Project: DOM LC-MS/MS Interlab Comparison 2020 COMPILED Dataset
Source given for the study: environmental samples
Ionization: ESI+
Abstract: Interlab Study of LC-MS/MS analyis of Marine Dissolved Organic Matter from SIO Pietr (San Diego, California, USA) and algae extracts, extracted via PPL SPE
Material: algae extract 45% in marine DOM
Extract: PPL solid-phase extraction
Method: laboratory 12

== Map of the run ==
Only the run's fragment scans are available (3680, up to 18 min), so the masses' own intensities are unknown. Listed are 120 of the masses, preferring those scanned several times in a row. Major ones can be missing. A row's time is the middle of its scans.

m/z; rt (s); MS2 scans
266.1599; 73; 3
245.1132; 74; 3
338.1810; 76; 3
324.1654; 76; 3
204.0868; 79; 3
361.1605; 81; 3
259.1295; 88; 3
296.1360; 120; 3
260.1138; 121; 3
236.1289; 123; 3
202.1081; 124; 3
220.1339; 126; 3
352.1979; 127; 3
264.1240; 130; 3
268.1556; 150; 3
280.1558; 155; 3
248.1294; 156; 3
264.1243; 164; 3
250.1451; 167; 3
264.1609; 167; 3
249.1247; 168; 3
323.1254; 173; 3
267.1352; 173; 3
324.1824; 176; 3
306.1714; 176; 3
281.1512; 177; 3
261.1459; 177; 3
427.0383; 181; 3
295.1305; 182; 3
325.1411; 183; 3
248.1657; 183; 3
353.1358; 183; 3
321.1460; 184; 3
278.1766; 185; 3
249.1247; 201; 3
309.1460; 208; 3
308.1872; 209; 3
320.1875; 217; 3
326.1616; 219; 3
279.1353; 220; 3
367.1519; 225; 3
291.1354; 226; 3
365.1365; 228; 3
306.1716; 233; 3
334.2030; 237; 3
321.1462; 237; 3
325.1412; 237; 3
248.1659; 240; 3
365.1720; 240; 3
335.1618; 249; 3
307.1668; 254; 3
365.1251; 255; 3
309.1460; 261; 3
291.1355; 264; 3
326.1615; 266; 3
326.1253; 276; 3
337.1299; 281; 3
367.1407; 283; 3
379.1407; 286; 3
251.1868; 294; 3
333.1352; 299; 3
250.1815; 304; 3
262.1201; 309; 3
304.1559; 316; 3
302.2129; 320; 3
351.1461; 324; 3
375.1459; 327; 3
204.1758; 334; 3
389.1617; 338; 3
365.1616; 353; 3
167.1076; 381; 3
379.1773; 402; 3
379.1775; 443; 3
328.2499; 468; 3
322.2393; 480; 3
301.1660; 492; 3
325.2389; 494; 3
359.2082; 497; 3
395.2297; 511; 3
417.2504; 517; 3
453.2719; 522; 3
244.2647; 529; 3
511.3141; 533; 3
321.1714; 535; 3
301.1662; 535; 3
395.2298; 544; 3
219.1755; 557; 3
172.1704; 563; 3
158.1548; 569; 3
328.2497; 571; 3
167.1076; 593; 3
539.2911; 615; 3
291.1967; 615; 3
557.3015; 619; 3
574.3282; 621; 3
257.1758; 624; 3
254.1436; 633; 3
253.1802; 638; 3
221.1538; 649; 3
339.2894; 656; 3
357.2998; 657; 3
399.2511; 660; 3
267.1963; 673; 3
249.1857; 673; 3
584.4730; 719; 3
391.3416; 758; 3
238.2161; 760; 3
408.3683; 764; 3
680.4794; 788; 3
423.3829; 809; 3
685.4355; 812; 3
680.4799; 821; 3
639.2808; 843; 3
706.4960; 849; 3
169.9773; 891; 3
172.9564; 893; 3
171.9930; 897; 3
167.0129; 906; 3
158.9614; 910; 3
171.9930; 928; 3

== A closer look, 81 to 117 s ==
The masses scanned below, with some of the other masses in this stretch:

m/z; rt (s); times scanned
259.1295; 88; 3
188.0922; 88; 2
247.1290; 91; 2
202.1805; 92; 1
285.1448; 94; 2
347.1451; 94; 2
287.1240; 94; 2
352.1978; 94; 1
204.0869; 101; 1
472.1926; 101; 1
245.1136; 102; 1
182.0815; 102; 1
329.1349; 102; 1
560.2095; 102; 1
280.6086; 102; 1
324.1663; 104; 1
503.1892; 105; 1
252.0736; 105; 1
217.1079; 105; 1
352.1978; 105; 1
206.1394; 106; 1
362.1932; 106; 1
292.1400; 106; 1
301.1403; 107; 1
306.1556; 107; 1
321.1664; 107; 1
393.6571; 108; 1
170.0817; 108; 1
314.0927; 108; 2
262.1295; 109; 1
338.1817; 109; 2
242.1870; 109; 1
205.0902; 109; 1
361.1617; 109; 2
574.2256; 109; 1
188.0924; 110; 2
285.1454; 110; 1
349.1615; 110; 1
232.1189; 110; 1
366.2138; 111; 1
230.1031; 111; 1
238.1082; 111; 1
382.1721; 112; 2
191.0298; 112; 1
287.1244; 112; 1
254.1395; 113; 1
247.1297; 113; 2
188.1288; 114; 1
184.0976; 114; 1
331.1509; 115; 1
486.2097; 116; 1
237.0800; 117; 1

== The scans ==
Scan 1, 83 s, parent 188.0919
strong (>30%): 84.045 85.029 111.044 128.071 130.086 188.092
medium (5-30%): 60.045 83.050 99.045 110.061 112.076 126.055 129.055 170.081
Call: Ion C8H14NO4+, likely [M+H]+ of C8H13NO4; structure open. (p = 0.80).
Assigned peaks:
- 60.045 C2H6NO+
- 83.050 C5H7O+
- 84.045 C4H6NO+
- 85.029 C4H5O2+
- 99.045 C5H7O2+
- 110.061 C6H8NO+
- 111.044 C6H7O2+
- 112.076 C6H10NO+
- 126.055 C6H8NO2+
- 128.071 C6H10NO2+
- 129.055 C6H9O3+
- 130.086 C6H12NO2+
- 170.081 C8H12NO3+
- 188.092 precursor

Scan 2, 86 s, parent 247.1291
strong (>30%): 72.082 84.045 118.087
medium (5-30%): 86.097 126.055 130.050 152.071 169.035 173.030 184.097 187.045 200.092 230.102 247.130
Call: Tentatively gamma-glutamylvaline, CC(C)C(NC(=O)CCC(N)C(=O)O)C(=O)O (C10H18N2O5, [M+H]+). (p = 0.68). Likely class: Carboxylic acids and derivatives.
Assigned peaks:
- 72.082 C4H10N+
- 84.045 C4H6NO+
- 86.097 C5H12N+
- 118.087 C5H12NO2+
- 126.055 C6H8NO2+
- 130.050 C5H8NO3+
- 152.071 C8H10NO2+
- 184.097 C9H14NO3+
- 200.092 C9H14NO4+
- 247.130 precursor
Ranked candidates for C10H18N2O5 [M+H]+:
- gamma-glutamylvaline, CC(C)C(NC(=O)CCC(N)C(=O)O)C(=O)O 0.68
- 2-amino-5-[[(1S)-1-carboxybutyl]amino]-5-oxopentanoic acid, CCCC(NC(=O)CCC(N)C(=O)O)C(=O)O 0.04
- none of these 0.28

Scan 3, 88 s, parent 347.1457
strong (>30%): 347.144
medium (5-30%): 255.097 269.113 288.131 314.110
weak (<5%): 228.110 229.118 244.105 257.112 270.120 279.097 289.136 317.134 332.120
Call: Precursor loses CH2O to 317.134.

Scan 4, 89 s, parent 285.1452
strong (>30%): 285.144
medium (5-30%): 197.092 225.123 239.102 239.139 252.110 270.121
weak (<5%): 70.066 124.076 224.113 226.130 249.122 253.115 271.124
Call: Precursor loses C2H6O to 239.102. By mass alone: 70.066 C4H8N+.

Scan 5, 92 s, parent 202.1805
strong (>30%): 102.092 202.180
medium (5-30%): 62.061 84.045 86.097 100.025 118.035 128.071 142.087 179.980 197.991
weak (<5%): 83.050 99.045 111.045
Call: Best ion formula, uncertain: C11H24NO2+. (p = 0.90).
Assigned peaks:
- 62.061 C2H8NO+
- 83.050 C5H7O+
- 84.045 C4H6NO+
- 86.097 C5H12N+
- 99.045 C5H7O2+
- 102.092 C5H12NO+
- 202.180 precursor
Ranked candidates for C11H23NO2 [M+H]+:
- 4-Hydroxy-1-(2-hydroxyethyl)-2,2,6,6-tetramethylpiperidine, CC1(C)CC(O)CC(C)(C)N1CCO 0.19
- none of these 0.81

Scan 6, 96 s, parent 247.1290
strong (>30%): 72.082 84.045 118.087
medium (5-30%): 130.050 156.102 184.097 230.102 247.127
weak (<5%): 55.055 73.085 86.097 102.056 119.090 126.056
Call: Likely gamma-glutamylvaline, CC(C)C(NC(=O)CCC(N)C(=O)O)C(=O)O (C10H18N2O5, [M+H]+). (p = 0.71). Likely class: Carboxylic acids and derivatives.
Assigned peaks:
- 55.055 C4H7+
- 72.082 C4H10N+ valine immonium
- 84.045 C4H6NO+
- 118.087 C5H12NO2+ (piece *NC(C(=O)O)C(C)C)
- 130.050 C5H8NO3+ (piece *C(=O)CCC(N)C(=O)O)
- 156.102 C8H14NO2+
- 184.097 C9H14NO3+
- 230.102 C10H16NO5+
Ranked candidates for C10H18N2O5 [M+H]+:
- gamma-glutamylvaline, CC(C)C(NC(=O)CCC(N)C(=O)O)C(=O)O 0.71
- 2-amino-5-[[(1S)-1-carboxybutyl]amino]-5-oxopentanoic acid, CCCC(NC(=O)CCC(N)C(=O)O)C(=O)O 0.04
- none of these 0.25

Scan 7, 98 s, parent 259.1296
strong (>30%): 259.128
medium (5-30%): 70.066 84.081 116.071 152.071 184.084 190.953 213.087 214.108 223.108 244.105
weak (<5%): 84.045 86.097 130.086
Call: Precursor loses 2 H2O to 223.108, CH3NO to 214.108, C2H6O to 213.087, C5H7NO3 to 130.086. By mass alone: 116.071 C5H10NO2+, 86.097 C5H12N+, 84.081 C5H10N+, 84.045 C4H6NO+, 70.066 C4H8N+.

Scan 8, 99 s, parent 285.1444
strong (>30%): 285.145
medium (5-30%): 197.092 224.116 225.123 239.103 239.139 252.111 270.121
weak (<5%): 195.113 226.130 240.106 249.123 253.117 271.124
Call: Likely Palythene, CC=CNC1=C(OC)C(=NCC(=O)O)CC(O)(CO)C1 (C13H20N2O5, [M+H]+). (p = 0.76). Likely class: Carboxylic acids and derivatives.
Assigned peaks:
- 195.113 C10H15N2O2+
- 197.092 C9H13N2O3+
- 224.116 C11H16N2O3+•
- 225.123 C11H17N2O3+ (piece *N=C1CC(O)(CO)CC(NC=CC)=C1OC)
- 239.103 C11H15N2O4+
- 239.139 C12H19N2O3+
- 252.111 C12H16N2O4+•
- 270.121 C12H18N2O5+•
- 285.145 precursor
Ranked candidates for C13H20N2O5 [M+H]+:
- Palythene, CC=CNC1=C(OC)C(=NCC(=O)O)CC(O)(CO)C1 0.76
- none of these 0.24

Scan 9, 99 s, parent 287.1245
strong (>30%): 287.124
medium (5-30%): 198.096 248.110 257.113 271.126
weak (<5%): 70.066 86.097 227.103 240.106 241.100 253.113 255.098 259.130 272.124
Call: Precursor loses CO to 259.130, CH2O to 257.113, CH4O to 255.098, C2H4O2 to 227.103. By mass alone: 86.097 C5H12N+, 70.066 C4H8N+.

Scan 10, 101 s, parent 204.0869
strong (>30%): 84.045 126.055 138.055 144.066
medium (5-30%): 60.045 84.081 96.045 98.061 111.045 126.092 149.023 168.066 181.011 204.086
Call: Likely N-acetylglucosamine, CC(=O)NC1C(O)OC(CO)C(O)C1O or a close isomer (C8H15NO6, [M+H-H2O]+). (p = 0.75). Likely class: Organooxygen compounds.
Assigned peaks:
- 60.045 C2H6NO+
- 84.045 C4H6NO+
- 84.081 C5H10N+
- 96.045 C5H6NO+
- 98.061 C5H8NO+
- 111.045 C6H7O2+
- 126.055 C6H8NO2+
- 126.092 C7H12NO+
- 138.055 C7H8NO2+
- 144.066 C6H10NO3+
- 168.066 C8H10NO3+
- 204.086 precursor
Ranked candidates for C8H15NO6 [M+H-H2O]+:
- N-acetylglucosamine, CC(=O)NC1C(O)OC(CO)C(O)C1O 0.44
- N-Acetyl-D-Mannosamine, CC(=O)NC(C=O)C(O)C(O)C(O)CO 0.05
- none of these 0.51

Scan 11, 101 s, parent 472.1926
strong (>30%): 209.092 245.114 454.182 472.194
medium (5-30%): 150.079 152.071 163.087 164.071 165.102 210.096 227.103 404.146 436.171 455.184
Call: Best ion formula, uncertain: C20H30N3O10+. (p = 0.64).
Assigned peaks:
- 150.079 C8H10N2O+•
- 152.071 C8H10NO2+
- 163.087 C9H11N2O+
- 164.071 C9H10NO2+
- 165.102 C9H13N2O+
- 209.092 C10H13N2O3+
- 245.114 C10H17N2O5+
- 404.146 C19H22N3O7+
- 454.182 C20H28N3O9+
- 472.194 precursor

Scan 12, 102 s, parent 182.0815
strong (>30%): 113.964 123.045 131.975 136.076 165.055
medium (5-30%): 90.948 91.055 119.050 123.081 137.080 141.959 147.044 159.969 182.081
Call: Likely Tyrosine, NC(Cc1ccc(O)cc1)C(=O)O or a close isomer (C9H11NO3, [M+H]+). (p = 0.88). Likely class: Carboxylic acids and derivatives.
Assigned peaks:
- 91.055 C7H7+
- 119.050 C8H7O+
- 123.045 C7H7O2+
- 136.076 C8H10NO+
- 147.044 C9H7O2+
- 165.055 C9H9O3+
- 182.081 precursor
Ranked candidates for C9H11NO3 [M+H]+:
- Tyrosine, NC(Cc1ccc(O)cc1)C(=O)O 0.46
- none of these 0.54

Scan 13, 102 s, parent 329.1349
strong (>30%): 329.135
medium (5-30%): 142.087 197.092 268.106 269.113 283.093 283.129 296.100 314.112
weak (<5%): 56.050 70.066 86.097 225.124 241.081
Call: Ion C14H21N2O7+, likely [M+H]+ of C14H20N2O7; structure open. (p = 0.83). Likely class: Carboxylic acids and derivatives.
Assigned peaks:
- 56.050 C3H6N+
- 70.066 C4H8N+
- 86.097 C5H12N+
- 142.087 C7H12NO2+
- 197.092 C9H13N2O3+
- 225.124 C11H17N2O3+
- 268.106 C12H16N2O5+•
- 269.113 C12H17N2O5+
- 283.093 C12H15N2O6+
- 283.129 C13H19N2O5+
- 314.112 C13H18N2O7+•
- 329.135 precursor
Ranked candidates for C14H20N2O7 [M+H]+:
- CC=C(NC1=C(OC)C(=NCC(=O)O)CC(O)(CO)C1)C(=O)O 0.17
- COC1=C(NCC(=O)O)CC(=CO)C=C1NC(C(=O)O)C(C)O 0.04
- none of these 0.79

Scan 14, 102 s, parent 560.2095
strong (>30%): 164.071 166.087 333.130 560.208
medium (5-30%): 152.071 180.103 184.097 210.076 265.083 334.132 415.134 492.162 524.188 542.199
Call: Precursor loses H2O to 542.199, 2 H2O to 524.188.

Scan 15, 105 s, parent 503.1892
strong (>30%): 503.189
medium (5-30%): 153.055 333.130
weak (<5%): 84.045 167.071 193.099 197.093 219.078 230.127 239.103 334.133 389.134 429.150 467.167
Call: By mass alone: 84.045 C4H6NO+. Ranked ion formulas (unconfirmed): C21H31N2O12+, score 0.44.

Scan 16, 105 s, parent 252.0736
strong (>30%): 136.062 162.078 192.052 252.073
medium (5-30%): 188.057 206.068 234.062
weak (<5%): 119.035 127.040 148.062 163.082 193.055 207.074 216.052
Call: Tentatively 2-(9H-purin-6-ylamino)butanedioic acid, O=C(O)CC(Nc1ncnc2[nH]cnc12)C(=O)O (C9H9N5O4, [M+H]+). (p = 0.69). Likely class: Carboxylic acids and derivatives.
Assigned peaks:
- 119.035 C4H7O4+
- 127.040 C6H7O3+
- 136.062 C5H6N5+
- 162.078 C7H8N5+
- 188.057 C8H6N5O+
- 192.052 C7H6N5O2+
- 206.068 C8H8N5O2+
- 234.062 C9H8N5O3+
- 252.073 precursor
Ranked candidates for C9H9N5O4 [M+H]+:
- 2-(9H-purin-6-ylamino)butanedioic acid, O=C(O)CC(Nc1ncnc2[nH]cnc12)C(=O)O 0.69
- none of these 0.31

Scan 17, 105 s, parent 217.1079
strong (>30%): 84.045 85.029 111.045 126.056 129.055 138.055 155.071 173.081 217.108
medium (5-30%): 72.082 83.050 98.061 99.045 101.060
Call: Best ion formula, uncertain: C10H17O5+. (p = 0.66).
Assigned peaks:
- 83.050 C5H7O+
- 85.029 C4H5O2+
- 99.045 C5H7O2+
- 101.060 C5H9O2+
- 111.045 C6H7O2+
- 129.055 C6H9O3+
- 155.071 C8H11O3+
- 173.081 C8H13O4+
- 217.108 precursor

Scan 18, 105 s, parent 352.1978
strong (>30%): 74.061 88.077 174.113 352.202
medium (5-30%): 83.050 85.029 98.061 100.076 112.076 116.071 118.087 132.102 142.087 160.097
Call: Ranked ion formulas (unconfirmed): C15H30NO8+, score 0.83. Assuming C15H30NO8+: fragments: 174.113 C8H16NO3+, 160.097 C7H14NO3+, 85.029 C4H5O2+, 83.050 C5H7O+.

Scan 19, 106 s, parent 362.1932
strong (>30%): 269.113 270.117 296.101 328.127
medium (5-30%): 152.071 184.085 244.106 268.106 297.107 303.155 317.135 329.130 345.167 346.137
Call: Reads as calcium adduct ion (CaC15H34N2O3S+). (p = 0.67)

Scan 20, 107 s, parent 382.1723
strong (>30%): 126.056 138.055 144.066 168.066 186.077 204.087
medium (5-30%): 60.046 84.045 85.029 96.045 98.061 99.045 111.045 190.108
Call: [M+H]+ of C15H27NO10; a weak lead is alpha-Fucp-(1->3)-GlcpNAcOMe, COC1OC(CO)C(O)C(OC2OC(C)C(O)C(O)C2O)C1NC(C)=O or something close to it. (p = 0.51). Likely class: Organooxygen compounds.
Assigned peaks:
- 60.046 C2H6NO+
- 84.045 C4H6NO+
- 85.029 C4H5O2+
- 96.045 C5H6NO+
- 98.061 C5H8NO+
- 99.045 C5H7O2+
- 111.045 C6H7O2+
- 126.056 C6H8NO2+
- 138.055 C7H8NO2+
- 144.066 C6H10NO3+
- 168.066 C8H10NO3+
- 186.077 C8H12NO4+
- 190.108 C8H16NO4+
- 204.087 C8H14NO5+

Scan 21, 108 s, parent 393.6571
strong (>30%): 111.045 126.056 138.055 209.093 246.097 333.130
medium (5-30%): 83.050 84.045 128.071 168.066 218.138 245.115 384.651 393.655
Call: By mass alone: 84.045 C4H6NO+, 83.050 C5H7O+.

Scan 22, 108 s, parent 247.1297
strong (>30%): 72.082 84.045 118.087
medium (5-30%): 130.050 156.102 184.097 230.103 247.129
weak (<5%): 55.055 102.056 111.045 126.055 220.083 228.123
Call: Tentatively gamma-glutamylvaline, CC(C)C(NC(=O)CCC(N)C(=O)O)C(=O)O (C10H18N2O5, [M+H]+). (p = 0.70). Likely class: Carboxylic acids and derivatives.
Assigned peaks:
- 72.082 C4H10N+
- 84.045 C4H6NO+
- 111.045 C6H7O2+
- 118.087 C5H12NO2+
- 126.055 C6H8NO2+
- 130.050 C5H8NO3+
- 156.102 C8H14NO2+
- 184.097 C9H14NO3+
- 230.103 C10H16NO5+
- 247.129 precursor
Ranked candidates for C10H18N2O5 [M+H]+:
- gamma-glutamylvaline, CC(C)C(NC(=O)CCC(N)C(=O)O)C(=O)O 0.70
- 2-amino-5-[[(1S)-1-carboxybutyl]amino]-5-oxopentanoic acid, CCCC(NC(=O)CCC(N)C(=O)O)C(=O)O 0.04
- none of these 0.26

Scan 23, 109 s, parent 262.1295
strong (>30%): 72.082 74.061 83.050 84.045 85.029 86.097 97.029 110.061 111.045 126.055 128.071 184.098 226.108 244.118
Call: Best ion formula, uncertain: C11H20NO6+. (p = 0.80).
Assigned peaks:
- 72.082 C4H10N+
- 74.061 C3H8NO+
- 83.050 C5H7O+
- 84.045 C4H6NO+
- 85.029 C4H5O2+
- 86.097 C5H12N+
- 97.029 C5H5O2+
- 110.061 C6H8NO+
- 111.045 C6H7O2+
- 126.055 C6H8NO2+
- 128.071 C6H10NO2+
- 184.098 C9H14NO3+
- 226.108 C11H16NO4+
Ranked candidates for C11H19NO6 [M+H]+:
- Mycosporine serinol, COC1=C(NC(CO)CO)CC(O)(CO)CC1=O 0.06
- COC1OC(C)C(O)C(OC(C)=O)C1NC(C)=O 0.04
- none of these 0.90

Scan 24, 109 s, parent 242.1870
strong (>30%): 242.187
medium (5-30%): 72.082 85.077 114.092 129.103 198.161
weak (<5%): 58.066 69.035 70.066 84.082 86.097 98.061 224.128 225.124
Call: By mass alone: 98.061 C5H8NO+, 86.097 C5H12N+, 85.077 C4H9N2+, 84.082 C5H10N+, 72.082 C4H10N+, 70.066 C4H8N+, 69.035 C4H5O+, 58.066 C3H8N+. Ranked ion formulas (unconfirmed): C12H24N3O2+, score 0.30.

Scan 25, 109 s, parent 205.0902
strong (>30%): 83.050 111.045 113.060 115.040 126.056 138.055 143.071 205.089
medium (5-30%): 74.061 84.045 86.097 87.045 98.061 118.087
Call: Best ion formula, uncertain: C8H14NO5+. What was isolated is the M+1 isotope of that ion. (p = 0.58)

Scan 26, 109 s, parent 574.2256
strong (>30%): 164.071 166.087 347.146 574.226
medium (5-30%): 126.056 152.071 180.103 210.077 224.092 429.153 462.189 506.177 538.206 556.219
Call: Unknown.

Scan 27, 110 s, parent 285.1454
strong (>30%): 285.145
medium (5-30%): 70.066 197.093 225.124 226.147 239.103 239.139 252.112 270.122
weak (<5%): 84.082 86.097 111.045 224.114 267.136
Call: Best ion formula, uncertain: C13H21N2O5+. (p = 0.54).
Assigned peaks:
- 70.066 C4H8N+
- 84.082 C5H10N+
- 86.097 C5H12N+
- 111.045 C6H7O2+
- 197.093 C9H13N2O3+
- 225.124 C11H17N2O3+
- 239.103 C11H15N2O4+
- 239.139 C12H19N2O3+
- 252.112 C12H16N2O4+•
- 267.136 C13H19N2O4+
- 270.122 C12H18N2O5+•
- 285.145 precursor

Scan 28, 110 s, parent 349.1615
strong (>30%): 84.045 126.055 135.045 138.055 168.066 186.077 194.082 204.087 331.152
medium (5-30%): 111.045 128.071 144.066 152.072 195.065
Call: Ion C14H25N2O8+, likely [M+H]+ of C14H24N2O8; structure open. (p = 0.76).
Assigned peaks:
- 84.045 C4H6NO+
- 111.045 C6H7O2+
- 126.055 C6H8NO2+
- 128.071 C6H10NO2+
- 135.045 C8H7O2+
- 138.055 C7H8NO2+
- 144.066 C6H10NO3+
- 152.072 C8H10NO2+
- 168.066 C8H10NO3+
- 186.077 C8H12NO4+
- 204.087 C8H14NO5+
- 331.152 C14H23N2O7+

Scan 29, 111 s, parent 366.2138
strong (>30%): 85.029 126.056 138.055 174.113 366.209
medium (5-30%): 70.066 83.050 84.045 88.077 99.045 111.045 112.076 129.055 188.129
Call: By mass alone: 99.045 C5H7O2+, 88.077 C4H10NO+, 85.029 C4H5O2+, 84.045 C4H6NO+, 83.050 C5H7O+, 70.066 C4H8N+.

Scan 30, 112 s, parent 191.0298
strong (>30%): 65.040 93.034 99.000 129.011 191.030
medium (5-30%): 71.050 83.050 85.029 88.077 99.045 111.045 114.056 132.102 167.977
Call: By mass alone: 65.040 C5H5+.

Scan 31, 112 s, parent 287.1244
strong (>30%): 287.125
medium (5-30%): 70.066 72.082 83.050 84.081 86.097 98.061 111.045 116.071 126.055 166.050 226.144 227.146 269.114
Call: Precursor loses H2O to 269.114. By mass alone: 116.071 C5H10NO2+, 98.061 C5H8NO+, 86.097 C5H12N+, 84.081 C5H10N+, 83.050 C5H7O+, 72.082 C4H10N+, 70.066 C4H8N+.

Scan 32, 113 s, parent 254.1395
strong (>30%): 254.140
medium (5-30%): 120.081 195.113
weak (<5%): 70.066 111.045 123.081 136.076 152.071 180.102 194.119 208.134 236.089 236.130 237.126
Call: Ion C13H20NO4+, likely [M+H]+ of C13H19NO4; structure open. (p = 0.78).
Assigned peaks:
- 70.066 C4H8N+
- 111.045 C6H7O2+
- 120.081 C8H10N+
- 136.076 C8H10NO+
- 152.071 C8H10NO2+
- 180.102 C10H14NO2+
- 194.119 C11H16NO2+
- 208.134 C12H18NO2+
- 236.130 C13H18NO3+
- 254.140 precursor

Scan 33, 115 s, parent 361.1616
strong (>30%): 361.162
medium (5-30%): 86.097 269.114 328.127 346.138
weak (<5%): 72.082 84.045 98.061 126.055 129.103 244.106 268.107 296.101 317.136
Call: Ion C15H25N2O8+, likely [M+H]+ of C15H24N2O8; structure open. (p = 0.82).
Assigned peaks:
- 72.082 C4H10N+
- 84.045 C4H6NO+
- 86.097 C5H12N+
- 98.061 C5H8NO+
- 126.055 C6H8NO2+
- 129.103 C6H13N2O+
- 244.106 C10H16N2O5+•
- 268.107 C12H16N2O5+•
- 269.114 C12H17N2O5+
- 296.101 C13H16N2O6+•
- 317.136 C13H21N2O7+
- 328.127 C14H20N2O7+•
- 346.138 C14H22N2O8+•
- 361.162 precursor

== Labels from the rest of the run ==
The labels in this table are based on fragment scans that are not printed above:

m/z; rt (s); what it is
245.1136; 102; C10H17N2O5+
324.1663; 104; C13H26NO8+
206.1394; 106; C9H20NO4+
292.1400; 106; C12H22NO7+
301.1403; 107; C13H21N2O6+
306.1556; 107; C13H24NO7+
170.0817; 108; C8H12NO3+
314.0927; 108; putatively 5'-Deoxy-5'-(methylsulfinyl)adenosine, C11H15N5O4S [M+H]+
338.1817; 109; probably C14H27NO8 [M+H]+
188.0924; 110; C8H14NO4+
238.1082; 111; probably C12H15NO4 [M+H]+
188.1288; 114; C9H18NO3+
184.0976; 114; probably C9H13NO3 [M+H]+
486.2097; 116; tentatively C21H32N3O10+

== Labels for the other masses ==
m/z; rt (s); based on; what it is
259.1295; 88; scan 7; unassigned
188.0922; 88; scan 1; probably C8H13NO4 [M+H]+
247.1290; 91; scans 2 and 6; likely gamma-glutamylvaline, C10H18N2O5 [M+H]+
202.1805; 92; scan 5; tentatively C11H24NO2+
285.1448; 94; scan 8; likely Palythene, C13H20N2O5 [M+H]+
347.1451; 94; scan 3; unassigned
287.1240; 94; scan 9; unassigned
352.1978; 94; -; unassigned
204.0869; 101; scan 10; likely N-acetylglucosamine or an isomer, C8H15NO6 [M+H-H2O]+
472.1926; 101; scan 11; tentatively C20H30N3O10+
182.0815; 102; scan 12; likely Tyrosine or an isomer, C9H11NO3 [M+H]+
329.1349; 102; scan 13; probably C14H20N2O7 [M+H]+
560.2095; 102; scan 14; unassigned
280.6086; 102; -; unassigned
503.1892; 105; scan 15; unassigned
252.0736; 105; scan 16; tentatively 2-(9H-purin-6-ylamino)butanedioic acid, C9H9N5O4 [M+H]+
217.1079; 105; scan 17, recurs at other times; tentatively C10H17O5+ (perhaps background, or a peak's tail)
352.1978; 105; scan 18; unassigned
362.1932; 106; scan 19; probably a calcium adduct ion
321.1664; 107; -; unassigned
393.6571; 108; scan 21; unassigned
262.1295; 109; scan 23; tentatively C11H20NO6+
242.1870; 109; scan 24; unassigned
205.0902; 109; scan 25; perhaps an isotope peak of C8H14NO5+
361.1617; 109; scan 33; probably C15H24N2O8 [M+H]+
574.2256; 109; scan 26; unassigned
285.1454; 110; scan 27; tentatively C13H21N2O5+
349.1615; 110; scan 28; probably C14H24N2O8 [M+H]+
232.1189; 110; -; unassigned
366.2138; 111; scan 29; unassigned
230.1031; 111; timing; probably [M+H-NH3]+ of the molecule that gives 247.1297 (tentatively gamma-glutamylvaline)
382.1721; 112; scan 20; tentatively alpha-Fucp-(1->3)-GlcpNAcOMe or an isomer, C15H27NO10 [M+H]+
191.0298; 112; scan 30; unassigned
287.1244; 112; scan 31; unassigned
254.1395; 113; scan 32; probably C13H19NO4 [M+H]+
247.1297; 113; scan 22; tentatively gamma-glutamylvaline, C10H18N2O5 [M+H]+
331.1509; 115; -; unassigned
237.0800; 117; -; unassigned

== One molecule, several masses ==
- At 113 s, 2 masses probably come from one molecule, tentatively gamma-glutamylvaline (C10H18N2O5): 247.1297 [M+H]+ and 230.1031 [M+H-NH3]+.